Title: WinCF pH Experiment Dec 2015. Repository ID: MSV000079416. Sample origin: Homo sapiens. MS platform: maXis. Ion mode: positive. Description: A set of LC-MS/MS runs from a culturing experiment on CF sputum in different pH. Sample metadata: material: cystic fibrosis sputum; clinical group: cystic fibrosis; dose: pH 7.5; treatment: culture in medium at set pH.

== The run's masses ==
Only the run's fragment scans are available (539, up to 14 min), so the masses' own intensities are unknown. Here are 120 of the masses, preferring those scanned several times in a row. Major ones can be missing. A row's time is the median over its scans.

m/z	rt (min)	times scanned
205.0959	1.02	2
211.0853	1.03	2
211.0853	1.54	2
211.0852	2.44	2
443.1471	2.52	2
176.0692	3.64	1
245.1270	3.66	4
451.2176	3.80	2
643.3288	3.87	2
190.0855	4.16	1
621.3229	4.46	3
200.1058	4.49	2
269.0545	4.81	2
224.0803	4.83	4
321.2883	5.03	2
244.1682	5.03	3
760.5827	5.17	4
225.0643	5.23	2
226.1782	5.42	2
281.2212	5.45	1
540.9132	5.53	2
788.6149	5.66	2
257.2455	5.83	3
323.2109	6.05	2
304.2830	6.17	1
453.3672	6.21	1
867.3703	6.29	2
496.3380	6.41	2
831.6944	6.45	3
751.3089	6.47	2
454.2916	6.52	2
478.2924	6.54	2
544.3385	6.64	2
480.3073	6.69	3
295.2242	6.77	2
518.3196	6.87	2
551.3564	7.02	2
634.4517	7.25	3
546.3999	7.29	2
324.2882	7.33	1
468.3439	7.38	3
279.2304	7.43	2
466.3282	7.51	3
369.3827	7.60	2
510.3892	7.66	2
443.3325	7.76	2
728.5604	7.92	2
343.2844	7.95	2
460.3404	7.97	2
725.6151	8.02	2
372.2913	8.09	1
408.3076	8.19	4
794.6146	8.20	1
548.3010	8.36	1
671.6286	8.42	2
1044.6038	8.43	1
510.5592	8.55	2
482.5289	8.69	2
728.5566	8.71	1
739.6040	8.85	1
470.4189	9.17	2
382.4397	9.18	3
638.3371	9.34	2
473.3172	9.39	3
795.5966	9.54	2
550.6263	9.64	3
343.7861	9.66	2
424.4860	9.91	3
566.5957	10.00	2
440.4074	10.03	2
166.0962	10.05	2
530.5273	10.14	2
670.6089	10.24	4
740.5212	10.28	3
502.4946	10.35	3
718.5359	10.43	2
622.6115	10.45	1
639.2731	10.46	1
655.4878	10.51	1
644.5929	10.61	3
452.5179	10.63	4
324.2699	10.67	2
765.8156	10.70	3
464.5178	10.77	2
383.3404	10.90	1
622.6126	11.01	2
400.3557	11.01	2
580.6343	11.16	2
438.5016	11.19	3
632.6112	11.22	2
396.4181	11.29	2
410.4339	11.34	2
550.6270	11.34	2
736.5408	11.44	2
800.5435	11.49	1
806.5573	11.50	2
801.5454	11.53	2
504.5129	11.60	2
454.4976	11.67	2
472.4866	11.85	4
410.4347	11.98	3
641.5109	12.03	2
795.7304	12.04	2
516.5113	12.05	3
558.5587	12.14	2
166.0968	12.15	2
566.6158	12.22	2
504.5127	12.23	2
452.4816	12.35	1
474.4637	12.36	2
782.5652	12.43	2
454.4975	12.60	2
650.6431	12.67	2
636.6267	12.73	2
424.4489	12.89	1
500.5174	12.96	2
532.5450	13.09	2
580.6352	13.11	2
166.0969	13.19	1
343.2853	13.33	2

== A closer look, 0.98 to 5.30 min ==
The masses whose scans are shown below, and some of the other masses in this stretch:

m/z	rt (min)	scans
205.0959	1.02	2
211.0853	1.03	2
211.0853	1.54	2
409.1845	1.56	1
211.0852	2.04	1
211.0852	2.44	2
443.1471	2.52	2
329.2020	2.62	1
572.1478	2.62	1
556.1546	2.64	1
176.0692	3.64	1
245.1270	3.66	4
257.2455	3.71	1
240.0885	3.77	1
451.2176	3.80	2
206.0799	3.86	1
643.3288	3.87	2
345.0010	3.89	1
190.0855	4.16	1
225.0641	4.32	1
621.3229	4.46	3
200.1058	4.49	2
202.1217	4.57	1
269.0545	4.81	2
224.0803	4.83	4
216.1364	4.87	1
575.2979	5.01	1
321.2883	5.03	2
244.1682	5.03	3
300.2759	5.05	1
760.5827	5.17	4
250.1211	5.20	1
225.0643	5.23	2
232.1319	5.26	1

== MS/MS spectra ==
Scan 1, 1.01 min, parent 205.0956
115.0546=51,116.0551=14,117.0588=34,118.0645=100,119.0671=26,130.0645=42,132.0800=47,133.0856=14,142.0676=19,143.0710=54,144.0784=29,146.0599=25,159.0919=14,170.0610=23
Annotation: Ion C11H13N2O2+, likely [M+H]+ of C11H12N2O2; structure open. A better scan would help confirm this. (p = 0.92)

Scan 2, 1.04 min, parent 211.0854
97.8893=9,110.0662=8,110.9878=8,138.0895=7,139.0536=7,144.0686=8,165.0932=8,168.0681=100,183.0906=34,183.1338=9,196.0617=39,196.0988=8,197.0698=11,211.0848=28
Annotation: Fragment formulas: 197.0698 C12H9N2O+, 183.0906 C12H11N2+, 139.0536 C11H7+. Ion C13H11N2O+, likely [M+H]+ of C13H10N2O; structure open. (p = 0.91).
Structure candidates, most likely first:
- Pyocyanin, C[n+]1c2ccccc2nc2c([O-])cccc21 as [M+H]+ (22%)
- C[n+]1c2ccccc2nc2cc(O)ccc21 as [M]+ (10%)
- not listed (68%)

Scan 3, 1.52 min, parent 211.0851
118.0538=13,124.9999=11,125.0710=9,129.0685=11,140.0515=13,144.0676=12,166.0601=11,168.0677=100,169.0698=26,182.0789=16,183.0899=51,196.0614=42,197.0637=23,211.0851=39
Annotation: Ion C13H11N2O+, likely [M+H]+ of C13H10N2O; structure open. A better scan would help confirm this. (p = 0.87).
Structure candidates, most likely first:
- Pyocyanin, C[n+]1c2ccccc2nc2c([O-])cccc21 as [M+H]+ (23%)
- C[n+]1c2ccccc2nc2cc(O)ccc21 as [M]+ (9%)
- not listed (68%)

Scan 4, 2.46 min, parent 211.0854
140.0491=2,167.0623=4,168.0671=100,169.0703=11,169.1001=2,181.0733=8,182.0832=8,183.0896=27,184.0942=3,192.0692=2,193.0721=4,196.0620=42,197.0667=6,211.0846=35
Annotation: [M+H]+, C13H10N2O, c1(=O)cccc2n(C)c3ccccc3nc1-2, Pyocyanin [level 2]

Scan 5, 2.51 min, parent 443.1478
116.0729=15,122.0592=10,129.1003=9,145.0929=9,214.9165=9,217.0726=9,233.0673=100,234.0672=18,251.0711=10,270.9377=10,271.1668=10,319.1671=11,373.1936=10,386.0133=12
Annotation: Comes out with scan 4, and together they fit one molecule, C13H10N2O, as [M+H]+ there and [2M+Na]+ here. [2M+Na]+ of C13H10N2O; best candidate, uncertain: Pyocyanin, C[n+]1c2ccccc2nc2c([O-])cccc21. Another ion of the same compound would help confirm this. (p = 0.68)

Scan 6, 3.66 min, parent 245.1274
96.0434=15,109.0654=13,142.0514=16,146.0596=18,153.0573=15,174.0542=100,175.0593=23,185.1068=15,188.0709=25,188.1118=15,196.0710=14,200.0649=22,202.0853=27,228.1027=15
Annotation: Assigned product ions: 202.0853 C12H12NO2+, 188.0709 C11H10NO2+, 185.1068 C12H13N2+, 174.0542 C10H8NO2+, 146.0596 C9H8NO+, 96.0434 C5H6NO+. Ion C14H17N2O2+, likely [M+H]+ of C14H16N2O2; structure open. (p = 0.81)

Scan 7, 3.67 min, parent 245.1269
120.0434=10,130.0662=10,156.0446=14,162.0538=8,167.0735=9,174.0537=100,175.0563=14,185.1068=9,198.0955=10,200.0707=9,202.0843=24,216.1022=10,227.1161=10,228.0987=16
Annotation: Fragments: 227.1161 C14H15N2O+, 216.1022 C13H14NO2+, 202.0843 C12H12NO2+, 174.0537 C10H8NO2+, 156.0446 C10H6NO+, 120.0434 C7H6NO+. The ion is C14H17N2O2+. (p = 0.98)

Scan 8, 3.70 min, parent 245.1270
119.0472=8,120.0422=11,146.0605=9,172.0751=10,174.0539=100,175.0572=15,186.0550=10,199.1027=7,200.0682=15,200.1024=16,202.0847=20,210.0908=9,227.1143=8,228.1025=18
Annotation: Ion C14H17N2O2+, likely [M+H]+ of C14H16N2O2; structure open. (p = 0.78)

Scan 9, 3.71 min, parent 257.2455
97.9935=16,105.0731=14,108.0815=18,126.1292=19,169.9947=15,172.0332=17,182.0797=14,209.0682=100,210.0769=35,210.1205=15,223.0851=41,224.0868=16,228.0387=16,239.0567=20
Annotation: Best ion formula, uncertain: C16H33O2+. Much of the strong signal is not assigned to this ion.

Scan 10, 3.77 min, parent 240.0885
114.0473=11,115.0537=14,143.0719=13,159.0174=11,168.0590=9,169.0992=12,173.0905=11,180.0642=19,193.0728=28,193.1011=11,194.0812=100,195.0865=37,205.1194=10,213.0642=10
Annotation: Low-mass fragments fit 115.0537 C9H7+.

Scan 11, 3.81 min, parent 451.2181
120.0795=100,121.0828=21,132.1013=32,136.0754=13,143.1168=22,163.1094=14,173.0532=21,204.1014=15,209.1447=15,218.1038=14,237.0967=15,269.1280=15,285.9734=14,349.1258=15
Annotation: Best ion formula, uncertain: C21H31N4O7+. A better scan would help confirm this. (p = 0.71)

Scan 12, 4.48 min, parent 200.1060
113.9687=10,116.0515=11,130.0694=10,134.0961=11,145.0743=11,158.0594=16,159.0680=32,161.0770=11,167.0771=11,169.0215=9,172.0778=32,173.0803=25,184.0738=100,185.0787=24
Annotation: Mass differences fit C3H6 to 158.0594. Low-mass fragments fit 134.0961 C9H12N+.

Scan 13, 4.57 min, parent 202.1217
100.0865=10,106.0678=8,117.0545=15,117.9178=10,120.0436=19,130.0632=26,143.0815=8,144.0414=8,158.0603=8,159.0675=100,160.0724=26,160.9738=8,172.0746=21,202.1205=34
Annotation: Ion C13H16NO+, likely [M+H]+ of C13H15NO; structure open. A better scan would help confirm this. (p = 0.90).
Structure candidates for C13H15NO [M+H]+, most likely first:
- 2-butyl-1H-quinolin-4-one, CCCCc1cc(=O)c2ccccc2[nH]1 (34%)
- not listed (66%)

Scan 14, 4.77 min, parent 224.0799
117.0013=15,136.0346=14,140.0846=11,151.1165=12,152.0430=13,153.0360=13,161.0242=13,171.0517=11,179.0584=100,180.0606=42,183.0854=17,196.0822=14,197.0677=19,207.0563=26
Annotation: Tentatively phenazine-1-carboxamide, NC(=O)c1cccc2nc3ccccc3nc12 or a related isomer (C13H9N3O, [M+H]+). Much of the strong signal is not assigned to this ion.

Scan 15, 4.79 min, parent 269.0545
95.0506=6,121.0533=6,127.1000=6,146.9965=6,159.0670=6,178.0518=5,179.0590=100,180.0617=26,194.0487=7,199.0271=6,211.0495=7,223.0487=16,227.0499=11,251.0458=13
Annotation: Assigned product ions: 223.0487 C13H7N2O2+, 211.0495 C12H7N2O2+, 179.0590 C12H7N2+. Tentatively Phenazine-1,6-dicarboxylic acid, O=C(O)c1cccc2nc3c(C(=O)O)cccc3nc12 or a related isomer (C14H8N2O4, [M+H]+). (p = 0.58).
Structure candidates for C14H8N2O4 [M+H]+, most likely first:
- Phenazine-1,6-dicarboxylic acid, O=C(O)c1cccc2nc3c(C(=O)O)cccc3nc12 (32%)
- phenazine-1,8-dicarboxylic acid, O=C(O)c1ccc2nc3cccc(C(=O)O)c3nc2c1 (9%)
- phenazine-1,9-dicarboxylic acid, O=C(O)c1cccc2nc3cccc(C(=O)O)c3nc12 (6%)
- phenazine-1,7-dicarboxylic acid, O=C(O)c1ccc2nc3c(C(=O)O)cccc3nc2c1 (6%)
- not listed (47%)

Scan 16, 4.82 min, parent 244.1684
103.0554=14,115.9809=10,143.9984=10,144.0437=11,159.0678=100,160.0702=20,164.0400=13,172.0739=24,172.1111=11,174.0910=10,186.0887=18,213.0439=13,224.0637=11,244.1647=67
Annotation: Tentative formulas, best first: C16H22NO+ 0.66. If right, neutral C16H21NO, [M+H]+. Assuming C16H22NO+: peaks explained: 174.0910 C11H12NO+, 172.1111 C12H14N+, 172.0739 C11H10NO+, 144.0437 C9H6NO+.

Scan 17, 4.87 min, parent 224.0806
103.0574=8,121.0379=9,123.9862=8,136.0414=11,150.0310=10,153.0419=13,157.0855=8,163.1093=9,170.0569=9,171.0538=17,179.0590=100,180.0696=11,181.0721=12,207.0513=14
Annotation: Peaks explained: 179.0590 C12H7N2+, 171.0538 C10H7N2O+. Tentatively phenazine-1-carboxamide, NC(=O)c1cccc2nc3ccccc3nc12 or a related isomer (C13H9N3O, [M+H]+). (p = 0.58).
Structure candidates for C13H9N3O [M+H]+, most likely first:
- phenazine-1-carboxamide, NC(=O)c1cccc2nc3ccccc3nc12 (43%)
- not listed (57%)

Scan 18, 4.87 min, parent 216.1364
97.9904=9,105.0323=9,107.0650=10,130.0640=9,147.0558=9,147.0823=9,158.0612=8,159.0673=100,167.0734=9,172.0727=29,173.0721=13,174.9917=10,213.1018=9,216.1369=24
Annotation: Fragments: 130.0640 C9H8N+, 105.0323 C7H5O+. Ion C14H18NO+, likely [M+H]+ of C14H17NO; structure open. (p = 0.94).
Structure candidates for C14H17NO [M+H]+, most likely first:
- Pseudane V, CCCCCc1cc(=O)c2ccccc2[nH]1 (16%)
- 2-isopentylquinoline-4-one, CC(C)CCc1cc(=O)c2ccccc2[nH]1 (4%)
- not listed (80%)

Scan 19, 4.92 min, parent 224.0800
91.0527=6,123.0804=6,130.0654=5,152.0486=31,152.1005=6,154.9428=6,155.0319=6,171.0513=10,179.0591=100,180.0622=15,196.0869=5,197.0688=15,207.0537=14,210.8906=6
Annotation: Assigned ions: 179.0591 C12H7N2+, 152.0486 C11H6N+. Tentatively phenazine-1-carboxamide, NC(=O)c1cccc2nc3ccccc3nc12 or a related isomer (C13H9N3O, [M+H]+). (p = 0.58). Class: Diazanaphthalenes.
Structure candidates for C13H9N3O [M+H]+, most likely first:
- phenazine-1-carboxamide, NC(=O)c1cccc2nc3ccccc3nc12 (43%)
- not listed (57%)

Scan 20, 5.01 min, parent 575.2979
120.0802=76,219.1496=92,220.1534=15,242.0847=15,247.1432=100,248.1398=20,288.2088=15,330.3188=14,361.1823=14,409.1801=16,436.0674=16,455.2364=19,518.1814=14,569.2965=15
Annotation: Low-mass fragments fit 120.0802 C8H10N+. Possible markers: 120.0802 (phenylalanine immonium).

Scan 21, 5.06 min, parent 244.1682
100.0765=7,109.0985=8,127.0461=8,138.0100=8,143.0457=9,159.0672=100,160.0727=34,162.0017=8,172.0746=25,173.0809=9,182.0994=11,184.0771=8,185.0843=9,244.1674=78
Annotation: Ion C16H22NO+, likely [M+H]+ of C16H21NO; structure open. (p = 0.98). Class: Quinolines and derivatives.
Structure candidates for C16H21NO [M+H]+, most likely first:
- 2-(5-methylhexyl)-1H-quinolin-4-one, CC(C)CCCCc1cc(=O)c2ccccc2[nH]1 (21%)
- HHQ, CCCCCCCc1cc(=O)c2ccccc2[nH]1 (12%)
- not listed (67%)

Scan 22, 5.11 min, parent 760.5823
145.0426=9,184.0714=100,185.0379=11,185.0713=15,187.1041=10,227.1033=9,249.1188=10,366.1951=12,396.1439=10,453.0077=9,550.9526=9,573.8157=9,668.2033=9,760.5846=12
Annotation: Peaks explained: 227.1033 C8H20O5P+, 184.0714 C5H15NO4P+. [M+H]+ of PC 34:1, C42H82NO8P (rule-based lipid annotation). Sum composition; the individual chains are not resolved.

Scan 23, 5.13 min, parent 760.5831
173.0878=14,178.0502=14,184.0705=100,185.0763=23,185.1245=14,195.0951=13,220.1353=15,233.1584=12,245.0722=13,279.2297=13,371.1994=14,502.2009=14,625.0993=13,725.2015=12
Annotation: Fragment formulas: 279.2297 C18H31O2+, 178.0502 C9H8NO3+. Best ion formula, uncertain: C42H83NO8P+.

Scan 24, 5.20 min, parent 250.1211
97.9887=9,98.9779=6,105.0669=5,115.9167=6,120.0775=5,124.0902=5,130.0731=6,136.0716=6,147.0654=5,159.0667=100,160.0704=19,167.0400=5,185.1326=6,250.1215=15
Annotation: Best ion formula, uncertain: C17H16NO+. (p = 0.57)

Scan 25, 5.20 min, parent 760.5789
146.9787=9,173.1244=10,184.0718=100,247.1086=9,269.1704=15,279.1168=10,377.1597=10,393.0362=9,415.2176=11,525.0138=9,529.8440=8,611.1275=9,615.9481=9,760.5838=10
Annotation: Ion C42H83NO8P+, likely [M+H]+ of C42H82NO8P; structure open. (p = 0.77) Class: Glycerophospholipids.

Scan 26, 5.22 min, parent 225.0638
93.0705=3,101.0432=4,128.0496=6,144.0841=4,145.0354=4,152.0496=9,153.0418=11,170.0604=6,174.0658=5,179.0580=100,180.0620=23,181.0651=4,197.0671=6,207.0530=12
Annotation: The ion is C13H9N2O2+. A better scan would help confirm this.

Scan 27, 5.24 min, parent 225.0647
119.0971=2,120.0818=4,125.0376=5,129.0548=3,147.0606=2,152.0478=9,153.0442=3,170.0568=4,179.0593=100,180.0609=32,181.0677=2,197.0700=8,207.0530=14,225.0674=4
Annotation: Fragment formulas: 197.0700 C12H9N2O+, 179.0593 C12H7N2+, 152.0478 C11H6N+. [M+H]+ of C13H8N2O2: phenazine-1-carboxylic acid, O=C(O)c1cccc2nc3ccccc3nc12. (p = 0.95).
Structure candidates for C13H8N2O2 [M+H]+, most likely first:
- phenazine-1-carboxylic acid, O=C(O)c1cccc2nc3ccccc3nc12 (95%)
- not listed (5%)

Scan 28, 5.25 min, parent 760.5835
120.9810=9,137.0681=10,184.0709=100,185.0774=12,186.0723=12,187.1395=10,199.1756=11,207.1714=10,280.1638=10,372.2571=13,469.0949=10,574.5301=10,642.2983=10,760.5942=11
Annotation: [M+H]+ of PC 34:1, C42H82NO8P (rule-based lipid annotation).

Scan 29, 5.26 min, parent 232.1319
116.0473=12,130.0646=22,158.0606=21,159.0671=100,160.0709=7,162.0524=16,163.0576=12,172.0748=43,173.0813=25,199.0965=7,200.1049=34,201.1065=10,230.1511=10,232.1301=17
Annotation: Peaks explained: 200.1049 C13H14NO+, 172.0748 C11H10NO+, 158.0606 C10H8NO+, 130.0646 C9H8N+. Ion C14H18NO2+, likely [M+H]+ of C14H17NO2; structure open. (p = 0.83)

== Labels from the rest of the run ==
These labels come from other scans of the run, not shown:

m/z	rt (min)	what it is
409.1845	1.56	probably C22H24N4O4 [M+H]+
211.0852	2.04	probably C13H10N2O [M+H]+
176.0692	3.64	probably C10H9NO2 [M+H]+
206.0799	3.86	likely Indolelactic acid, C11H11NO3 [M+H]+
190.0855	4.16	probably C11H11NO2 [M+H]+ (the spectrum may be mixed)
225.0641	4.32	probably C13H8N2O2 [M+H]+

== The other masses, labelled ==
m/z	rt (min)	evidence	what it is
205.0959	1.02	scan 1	probably C11H12N2O2 [M+H]+
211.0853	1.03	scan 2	probably C13H10N2O [M+H]+
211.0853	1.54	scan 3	probably C13H10N2O [M+H]+
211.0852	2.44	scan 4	putatively Pyocyanin, C13H10N2O [M+H]+
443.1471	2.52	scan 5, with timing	probably [2M+Na]+ of the molecule that gives 211.0852 (putatively Pyocyanin)
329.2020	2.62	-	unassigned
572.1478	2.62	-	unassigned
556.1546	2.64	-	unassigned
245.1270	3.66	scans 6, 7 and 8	probably C14H16N2O2 [M+H]+
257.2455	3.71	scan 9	tentatively C16H33O2+ (the spectrum may be mixed)
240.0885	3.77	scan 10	unassigned
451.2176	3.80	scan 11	tentatively C21H31N4O7+
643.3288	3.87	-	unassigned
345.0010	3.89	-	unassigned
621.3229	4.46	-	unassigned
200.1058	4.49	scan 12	unassigned
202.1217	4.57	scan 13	probably C13H15NO [M+H]+
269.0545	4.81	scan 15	tentatively Phenazine-1,6-dicarboxylic acid or an isomer, C14H8N2O4 [M+H]+
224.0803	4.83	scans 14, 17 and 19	tentatively phenazine-1-carboxamide or an isomer, C13H9N3O [M+H]+ (the spectrum may be mixed)
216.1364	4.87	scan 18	probably C14H17NO [M+H]+
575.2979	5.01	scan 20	unassigned
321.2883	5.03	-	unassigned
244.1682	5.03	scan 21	probably C16H21NO [M+H]+
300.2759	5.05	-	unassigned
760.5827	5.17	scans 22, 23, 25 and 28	PC 34:1, C42H82NO8P [M+H]+
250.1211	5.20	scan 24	tentatively C17H16NO+
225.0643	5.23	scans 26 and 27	phenazine-1-carboxylic acid, C13H8N2O2 [M+H]+
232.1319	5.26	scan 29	probably C14H17NO2 [M+H]+

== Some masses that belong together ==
- At 2.44 min, 2 masses probably come from one molecule, putatively Pyocyanin (C13H10N2O): 211.0852 [M+H]+ and 443.1471 [2M+Na]+.